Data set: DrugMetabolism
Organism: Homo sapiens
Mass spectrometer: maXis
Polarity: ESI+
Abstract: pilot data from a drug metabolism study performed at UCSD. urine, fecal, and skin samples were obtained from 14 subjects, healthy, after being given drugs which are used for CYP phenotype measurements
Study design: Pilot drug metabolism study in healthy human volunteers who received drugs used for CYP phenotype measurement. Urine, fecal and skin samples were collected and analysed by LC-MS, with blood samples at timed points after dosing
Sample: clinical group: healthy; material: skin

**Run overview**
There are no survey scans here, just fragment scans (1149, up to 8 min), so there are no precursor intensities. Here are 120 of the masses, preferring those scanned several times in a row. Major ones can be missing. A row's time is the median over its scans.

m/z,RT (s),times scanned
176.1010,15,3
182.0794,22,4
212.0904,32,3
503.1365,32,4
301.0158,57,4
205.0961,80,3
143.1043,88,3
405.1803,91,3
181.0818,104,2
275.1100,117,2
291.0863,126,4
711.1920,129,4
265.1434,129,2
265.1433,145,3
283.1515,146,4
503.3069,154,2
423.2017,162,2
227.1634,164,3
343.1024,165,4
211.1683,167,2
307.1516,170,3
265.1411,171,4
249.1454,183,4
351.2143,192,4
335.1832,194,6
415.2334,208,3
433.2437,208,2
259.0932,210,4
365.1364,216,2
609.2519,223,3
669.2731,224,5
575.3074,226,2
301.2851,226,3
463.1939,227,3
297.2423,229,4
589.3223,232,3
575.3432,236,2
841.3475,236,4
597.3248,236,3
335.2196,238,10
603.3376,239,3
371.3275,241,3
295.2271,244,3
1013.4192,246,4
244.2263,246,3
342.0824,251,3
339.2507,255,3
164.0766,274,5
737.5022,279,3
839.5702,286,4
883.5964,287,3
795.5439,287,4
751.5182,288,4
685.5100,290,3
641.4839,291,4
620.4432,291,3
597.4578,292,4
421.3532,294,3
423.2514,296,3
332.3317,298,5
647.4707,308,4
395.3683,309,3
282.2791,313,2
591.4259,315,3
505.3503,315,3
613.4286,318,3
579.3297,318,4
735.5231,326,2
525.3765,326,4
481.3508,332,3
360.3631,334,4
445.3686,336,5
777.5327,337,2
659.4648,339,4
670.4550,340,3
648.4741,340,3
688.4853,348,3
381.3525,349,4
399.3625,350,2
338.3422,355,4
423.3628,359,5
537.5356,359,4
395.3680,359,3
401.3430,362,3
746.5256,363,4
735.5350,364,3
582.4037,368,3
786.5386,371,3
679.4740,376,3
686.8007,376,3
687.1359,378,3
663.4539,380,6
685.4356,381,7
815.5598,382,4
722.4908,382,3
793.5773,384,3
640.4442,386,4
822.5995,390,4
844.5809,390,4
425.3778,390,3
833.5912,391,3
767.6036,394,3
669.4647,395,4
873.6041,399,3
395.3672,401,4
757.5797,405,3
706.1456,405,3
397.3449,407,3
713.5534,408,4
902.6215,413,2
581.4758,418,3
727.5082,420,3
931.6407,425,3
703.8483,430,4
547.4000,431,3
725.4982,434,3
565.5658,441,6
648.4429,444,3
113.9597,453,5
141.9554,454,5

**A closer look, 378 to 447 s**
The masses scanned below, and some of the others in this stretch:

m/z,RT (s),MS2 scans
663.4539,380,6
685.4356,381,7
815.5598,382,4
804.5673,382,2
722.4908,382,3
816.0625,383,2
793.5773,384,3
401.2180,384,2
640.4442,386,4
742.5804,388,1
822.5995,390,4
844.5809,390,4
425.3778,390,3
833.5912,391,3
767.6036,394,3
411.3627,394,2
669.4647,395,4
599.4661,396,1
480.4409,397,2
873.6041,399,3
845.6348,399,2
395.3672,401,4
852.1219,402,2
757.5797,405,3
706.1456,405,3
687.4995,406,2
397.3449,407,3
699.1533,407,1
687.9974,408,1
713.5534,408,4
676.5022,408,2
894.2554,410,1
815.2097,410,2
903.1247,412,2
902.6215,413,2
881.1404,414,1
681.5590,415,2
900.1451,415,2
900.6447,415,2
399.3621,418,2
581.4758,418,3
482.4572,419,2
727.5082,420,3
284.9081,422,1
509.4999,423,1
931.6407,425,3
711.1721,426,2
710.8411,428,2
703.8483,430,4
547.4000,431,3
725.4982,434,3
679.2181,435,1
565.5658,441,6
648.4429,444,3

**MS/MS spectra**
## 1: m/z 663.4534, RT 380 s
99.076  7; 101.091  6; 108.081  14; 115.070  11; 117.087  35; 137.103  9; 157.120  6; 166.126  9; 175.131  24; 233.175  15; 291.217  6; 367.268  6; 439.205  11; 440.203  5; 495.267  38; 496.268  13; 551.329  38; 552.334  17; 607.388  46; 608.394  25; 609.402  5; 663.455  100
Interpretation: Formula C42H63O4P, ion [M+H]+. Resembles Tris(2,4-di-tert-butylphenyl)phosphate (CC(C)(C)c1ccc(OP(=O)(Oc2ccc(C(C)(C)C)cc2C(C)(C)C)Oc2ccc(C(C)(C)C)cc2C(C)(C)C)c(C(C)(C)C)c1) but not peak for peak; possibly an isomer.
Annotated peaks:
- 663.455: C42H64O4P+ (precursor)
- 609.402: C38H58O4P+ (C4H6 lost)
- 607.388: C38H56O4P+ (C4H8 lost)
- 551.329: C34H48O4P+
- 495.267: C30H40O4P+
- 439.205: C26H32O4P+

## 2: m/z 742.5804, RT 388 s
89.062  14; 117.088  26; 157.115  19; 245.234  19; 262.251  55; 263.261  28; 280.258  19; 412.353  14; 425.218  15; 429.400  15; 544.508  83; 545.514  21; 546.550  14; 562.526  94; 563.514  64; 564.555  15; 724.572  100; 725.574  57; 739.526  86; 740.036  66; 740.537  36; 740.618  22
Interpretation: Likely formula C42H79NO9 ([M+H]+, ion C42H80NO9+). Confidence 0.75.
Annotated peaks:
- 724.572: C42H78NO8+ (H2O lost)
- 563.514: C40H67O+
- 545.514: C33H69O5+
- 544.508: C36H66NO2+
- 262.251: C18H32N+

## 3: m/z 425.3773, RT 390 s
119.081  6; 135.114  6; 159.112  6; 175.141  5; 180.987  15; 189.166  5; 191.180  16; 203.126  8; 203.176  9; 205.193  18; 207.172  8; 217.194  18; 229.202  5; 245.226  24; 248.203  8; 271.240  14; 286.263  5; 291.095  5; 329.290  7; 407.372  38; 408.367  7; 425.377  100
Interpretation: Best ion formula, uncertain: C30H49O+.

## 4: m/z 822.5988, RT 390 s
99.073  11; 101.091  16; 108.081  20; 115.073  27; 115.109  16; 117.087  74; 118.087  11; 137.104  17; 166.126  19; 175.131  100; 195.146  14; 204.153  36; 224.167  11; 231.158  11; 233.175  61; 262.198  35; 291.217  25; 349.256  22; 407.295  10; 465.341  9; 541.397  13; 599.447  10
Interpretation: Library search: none. No formula scored well. Small ions: 118.087 C5H12NO2+, 108.081 C7H10N+.

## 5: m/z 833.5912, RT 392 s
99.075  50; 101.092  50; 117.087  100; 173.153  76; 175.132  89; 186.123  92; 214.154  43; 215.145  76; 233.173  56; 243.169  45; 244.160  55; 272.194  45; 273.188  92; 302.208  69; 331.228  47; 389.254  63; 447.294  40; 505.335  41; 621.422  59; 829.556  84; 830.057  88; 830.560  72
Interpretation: Best ion formula, uncertain: C48H83NO8P+. The selected precursor is its M+1 isotope peak.

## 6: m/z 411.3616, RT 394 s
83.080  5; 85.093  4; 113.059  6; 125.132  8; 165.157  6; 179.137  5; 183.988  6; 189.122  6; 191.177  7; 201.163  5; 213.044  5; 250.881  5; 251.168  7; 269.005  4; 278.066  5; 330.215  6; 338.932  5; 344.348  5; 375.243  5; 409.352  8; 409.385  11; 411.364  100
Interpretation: Best ion formula, uncertain: C29H47O+. A better scan would help confirm this.

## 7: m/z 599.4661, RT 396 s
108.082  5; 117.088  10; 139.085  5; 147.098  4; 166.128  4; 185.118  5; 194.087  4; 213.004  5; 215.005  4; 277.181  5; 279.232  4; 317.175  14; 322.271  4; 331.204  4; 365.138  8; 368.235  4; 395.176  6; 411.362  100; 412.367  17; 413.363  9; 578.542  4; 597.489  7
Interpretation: Best ion formula, uncertain: C38H63O5+. A better scan would help confirm this. Confidence 0.72.
Annotated peaks:
- 413.363: C25H49O4+
- 411.362: C29H47O+
- 317.175: C19H25O4+
- 277.181: C17H25O3+
- 185.118: C10H17O3+
Structure candidates for C38H62O5 [M+H]+, most likely first:
- CCC(CCC(C)C1CCC2C3C(=O)C=C4CC(OC(=O)CCCCCCCC(=O)O)CCC4(C)C3CCC12C)C(C)C (in silico) (10%)
- something else (90%)

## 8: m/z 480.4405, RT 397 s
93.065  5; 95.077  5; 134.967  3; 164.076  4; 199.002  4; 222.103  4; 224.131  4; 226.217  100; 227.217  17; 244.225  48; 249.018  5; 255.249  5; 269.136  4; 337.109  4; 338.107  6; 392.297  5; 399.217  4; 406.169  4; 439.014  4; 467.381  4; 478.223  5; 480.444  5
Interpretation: Best ion formula, uncertain: C30H58NO3+. Confidence 0.60.
Annotated peaks:
- 480.444: C30H58NO3+ (precursor)
- 244.225: C14H30NO2+
- 226.217: C14H28NO+

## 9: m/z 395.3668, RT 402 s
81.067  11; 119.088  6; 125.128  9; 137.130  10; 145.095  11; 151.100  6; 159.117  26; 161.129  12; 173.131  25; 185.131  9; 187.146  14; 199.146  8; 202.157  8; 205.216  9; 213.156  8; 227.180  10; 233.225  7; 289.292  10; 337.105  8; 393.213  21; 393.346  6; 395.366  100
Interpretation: Best ion formula, uncertain: C29H47+. A better scan would help confirm this.

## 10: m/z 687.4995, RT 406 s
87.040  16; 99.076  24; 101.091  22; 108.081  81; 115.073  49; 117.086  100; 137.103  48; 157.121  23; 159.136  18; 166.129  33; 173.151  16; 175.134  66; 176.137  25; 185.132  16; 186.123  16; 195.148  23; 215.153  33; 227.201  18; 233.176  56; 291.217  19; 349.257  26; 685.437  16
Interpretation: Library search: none. No formula scored well. Small ions: 108.081 C7H10N+.

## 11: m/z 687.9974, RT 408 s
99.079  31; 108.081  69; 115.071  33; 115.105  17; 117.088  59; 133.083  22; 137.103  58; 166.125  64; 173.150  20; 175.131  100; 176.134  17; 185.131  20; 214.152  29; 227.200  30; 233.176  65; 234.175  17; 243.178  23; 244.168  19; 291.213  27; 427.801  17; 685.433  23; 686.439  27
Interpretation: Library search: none. No formula scored well. Small ions: 108.081 C7H10N+.

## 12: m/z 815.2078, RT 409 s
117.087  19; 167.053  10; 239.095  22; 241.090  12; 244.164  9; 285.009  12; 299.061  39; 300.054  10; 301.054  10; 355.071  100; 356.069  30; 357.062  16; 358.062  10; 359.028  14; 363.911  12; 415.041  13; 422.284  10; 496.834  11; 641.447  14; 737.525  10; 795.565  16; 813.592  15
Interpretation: Reads as siloxane background ion. A better scan would help confirm this. Confidence 0.93.

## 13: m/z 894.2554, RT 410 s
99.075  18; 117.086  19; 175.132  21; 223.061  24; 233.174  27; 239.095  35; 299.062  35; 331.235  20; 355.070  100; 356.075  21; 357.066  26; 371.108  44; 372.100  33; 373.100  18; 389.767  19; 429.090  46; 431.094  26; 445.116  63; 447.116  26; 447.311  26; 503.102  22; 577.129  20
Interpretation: Reads as siloxane background ion. A better scan would help confirm this. Confidence 0.93.

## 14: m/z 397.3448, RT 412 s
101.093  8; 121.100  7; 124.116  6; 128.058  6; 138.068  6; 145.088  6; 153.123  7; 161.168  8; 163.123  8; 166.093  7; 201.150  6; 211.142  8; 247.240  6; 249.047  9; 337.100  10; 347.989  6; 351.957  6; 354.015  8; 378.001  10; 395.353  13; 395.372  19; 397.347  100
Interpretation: Best ion formula, uncertain: C28H45O+. A better scan would help confirm this.

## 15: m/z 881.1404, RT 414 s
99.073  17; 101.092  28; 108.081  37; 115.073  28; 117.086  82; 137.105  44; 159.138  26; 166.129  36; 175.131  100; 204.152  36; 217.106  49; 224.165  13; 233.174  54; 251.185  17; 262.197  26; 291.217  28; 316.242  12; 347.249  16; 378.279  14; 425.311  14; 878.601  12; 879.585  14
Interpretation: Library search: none. No formula scored well. Small ions: 108.081 C7H10N+.

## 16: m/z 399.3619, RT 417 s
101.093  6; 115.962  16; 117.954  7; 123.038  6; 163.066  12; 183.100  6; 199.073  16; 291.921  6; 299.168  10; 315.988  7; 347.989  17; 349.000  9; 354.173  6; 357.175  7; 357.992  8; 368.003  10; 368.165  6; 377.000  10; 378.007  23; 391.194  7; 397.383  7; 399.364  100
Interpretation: Best ion formula, uncertain: C28H47O+. A better scan would help confirm this.

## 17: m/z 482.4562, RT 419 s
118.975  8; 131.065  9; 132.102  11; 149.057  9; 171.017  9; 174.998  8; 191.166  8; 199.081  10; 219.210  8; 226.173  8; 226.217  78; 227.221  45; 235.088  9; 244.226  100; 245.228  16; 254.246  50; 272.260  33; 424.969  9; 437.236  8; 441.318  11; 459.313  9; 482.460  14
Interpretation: Likely formula C30H59NO3 ([M+H]+, ion C30H60NO3+). Confidence 0.89. Class: Fatty Acyls. A better scan would help confirm this.
Annotated peaks:
- 482.460: C30H60NO3+ (precursor)
- 272.260: C16H34NO2+
- 254.246: C16H32NO+
- 244.226: C14H30NO2+
- 226.217: C14H28NO+
- 219.210: C16H27+
- 132.102: C6H14NO2+

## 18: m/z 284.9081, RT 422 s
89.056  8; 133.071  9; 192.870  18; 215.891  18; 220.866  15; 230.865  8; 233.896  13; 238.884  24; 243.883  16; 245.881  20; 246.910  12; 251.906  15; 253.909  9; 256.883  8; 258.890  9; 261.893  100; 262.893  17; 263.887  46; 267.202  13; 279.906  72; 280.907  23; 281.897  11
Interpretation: Reads as inorganic or metal-containing ion. A better scan would help confirm this. Confidence 0.66.

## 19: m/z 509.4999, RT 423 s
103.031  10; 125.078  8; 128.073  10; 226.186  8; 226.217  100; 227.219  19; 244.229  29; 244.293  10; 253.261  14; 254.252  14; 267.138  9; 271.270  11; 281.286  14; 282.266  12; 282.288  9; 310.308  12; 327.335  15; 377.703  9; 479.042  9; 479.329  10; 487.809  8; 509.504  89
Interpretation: [M+H]+ of C32H64N2O2; a weak lead is N-[2-(tetradecanoylamino)ethyl]hexadecanamide, CCCCCCCCCCCCCCCC(=O)NCCNC(=O)CCCCCCCCCCCCC or something close to it. A better scan would help confirm this. Confidence 0.67.
Annotated peaks:
- 509.504: C32H65N2O2+ (precursor)
- 327.335: C20H43N2O+
- 310.308: C20H40NO+
- 281.286: C19H37O+
- 253.261: C16H33N2+
- 226.217: C14H28NO+

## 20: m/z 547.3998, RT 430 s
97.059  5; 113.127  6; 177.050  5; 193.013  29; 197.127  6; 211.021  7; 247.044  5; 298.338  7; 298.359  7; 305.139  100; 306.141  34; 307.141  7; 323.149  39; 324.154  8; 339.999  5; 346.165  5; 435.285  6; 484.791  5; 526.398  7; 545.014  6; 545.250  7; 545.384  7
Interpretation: Likely formula C33H54O6 ([M+H]+, ion C33H55O6+). A better scan would help confirm this. Confidence 0.88.
Annotated peaks:
- 323.149: C17H23O6+
- 305.139: C17H21O5+
- 211.021: C9H7O6+
- 193.013: C9H5O5+
Structure candidates for C33H54O6 [M+H]+, most likely first:
- Tris(2-ethylhexyl)trimellitate, CCCCC(CC)COC(=O)c1ccc(C(=O)OCC(CC)CCCC)c(C(=O)OCC(CC)CCCC)c1 (26%)
- trioctyl benzene-1,2,4-tricarboxylate, CCCCCCCCOC(=O)c1ccc(C(=O)OCCCCCCCC)c(C(=O)OCCCCCCCC)c1 (13%)
- tris(2-methylheptyl) benzene-1,2,4-tricarboxylate, CCCCCC(C)COC(=O)c1ccc(C(=O)OCC(C)CCCCC)c(C(=O)OCC(C)CCCCC)c1 (13%)
- CCCCCC(C)COC(=O)c1ccc(C(=O)OCCC(C)CCCC)c(C(=O)OCCCCC(C)CC)c1 (4%)
- trioctan-2-yl benzene-1,2,4-tricarboxylate, CCCCCCC(C)OC(=O)c1ccc(C(=O)OC(C)CCCCCC)c(C(=O)OC(C)CCCCCC)c1 (3%)
- something else (41%)

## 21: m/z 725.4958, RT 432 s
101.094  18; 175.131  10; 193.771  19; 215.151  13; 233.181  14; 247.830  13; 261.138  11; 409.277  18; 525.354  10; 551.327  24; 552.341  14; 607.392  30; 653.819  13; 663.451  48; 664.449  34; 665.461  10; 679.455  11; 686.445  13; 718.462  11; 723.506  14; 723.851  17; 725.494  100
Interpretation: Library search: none. No formula scored well. Neutral losses: C2H6O to 679.455.

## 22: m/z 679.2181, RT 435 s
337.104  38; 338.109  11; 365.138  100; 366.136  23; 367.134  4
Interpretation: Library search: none. Formula candidates: C27H39N2O18+, score 0.25.

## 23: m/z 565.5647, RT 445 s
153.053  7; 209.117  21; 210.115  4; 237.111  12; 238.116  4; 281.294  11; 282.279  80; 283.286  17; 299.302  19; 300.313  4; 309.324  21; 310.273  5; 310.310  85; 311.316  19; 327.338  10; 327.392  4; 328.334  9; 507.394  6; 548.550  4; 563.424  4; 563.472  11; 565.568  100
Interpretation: [M+H]+ of C36H72N2O2; a weak lead is N-[2-(hexadecanoylamino)ethyl]octadecanamide, CCCCCCCCCCCCCCCCCC(=O)NCCNC(=O)CCCCCCCCCCCCCCC or something close to it. A better scan would help confirm this. Confidence 0.69.
Annotated peaks:
- 565.568: C36H73N2O2+ (precursor)
- 327.338: C20H43N2O+
- 310.310: C20H40NO+
- 310.273: C19H36NO2+
- 309.324: C20H41N2+
- 299.302: C18H39N2O+
- 282.279: C18H36NO+
- 281.294: C18H37N2+

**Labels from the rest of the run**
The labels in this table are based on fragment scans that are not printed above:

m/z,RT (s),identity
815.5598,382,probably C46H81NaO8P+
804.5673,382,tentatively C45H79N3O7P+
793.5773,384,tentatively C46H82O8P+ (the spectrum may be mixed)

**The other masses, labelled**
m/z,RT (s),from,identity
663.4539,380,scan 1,"tentatively Tris(2,4-di-tert-butylphenyl)phosphate or an isomer, C42H63O4P [M+H]+, usually a lab contaminant"
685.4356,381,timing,"probably [M+Na]+ of the molecule that gives 663.4539 (tentatively Tris(2,4-di-tert-butylphenyl)phosphate or an isomer), usually a lab contaminant"
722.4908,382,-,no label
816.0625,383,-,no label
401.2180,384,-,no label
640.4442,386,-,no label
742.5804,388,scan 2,probably C42H79NO9 [M+H]+
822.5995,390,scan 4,no label
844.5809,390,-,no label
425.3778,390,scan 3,tentatively C30H49O+
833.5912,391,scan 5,perhaps an isotope peak of C48H83NO8P+
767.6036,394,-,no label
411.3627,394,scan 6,tentatively C29H47O+
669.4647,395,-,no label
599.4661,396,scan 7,tentatively C38H63O5+
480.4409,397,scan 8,tentatively C30H58NO3+
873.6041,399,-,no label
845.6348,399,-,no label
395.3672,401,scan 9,tentatively C29H47+
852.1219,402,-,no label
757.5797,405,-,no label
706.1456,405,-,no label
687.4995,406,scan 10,no label
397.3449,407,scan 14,tentatively C28H45O+
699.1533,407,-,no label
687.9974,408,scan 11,no label
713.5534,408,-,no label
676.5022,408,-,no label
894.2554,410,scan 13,probably a siloxane background ion
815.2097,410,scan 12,probably a siloxane background ion
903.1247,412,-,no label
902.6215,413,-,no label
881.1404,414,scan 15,no label
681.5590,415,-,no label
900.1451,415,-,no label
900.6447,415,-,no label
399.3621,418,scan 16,tentatively C28H47O+
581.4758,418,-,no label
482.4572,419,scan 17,probably C30H59NO3 [M+H]+
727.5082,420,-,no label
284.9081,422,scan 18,probably an inorganic or metal-containing ion
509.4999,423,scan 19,"tentatively N-[2-(tetradecanoylamino)ethyl]hexadecanamide or an isomer, C32H64N2O2 [M+H]+, usually a lab contaminant"
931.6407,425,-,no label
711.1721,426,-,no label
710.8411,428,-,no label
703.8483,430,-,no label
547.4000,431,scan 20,probably C33H54O6 [M+H]+
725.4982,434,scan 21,no label
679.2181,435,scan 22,no label
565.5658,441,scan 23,"tentatively N-[2-(hexadecanoylamino)ethyl]octadecanamide or an isomer, C36H72N2O2 [M+H]+, usually a lab contaminant"
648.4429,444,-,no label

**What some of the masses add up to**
- At 380 s, 2 masses probably come from one molecule, tentatively Tris(2,4-di-tert-butylphenyl)phosphate or an isomer (C42H63O4P), usually a lab contaminant: 663.4539 [M+H]+ and 685.4356 [M+Na]+.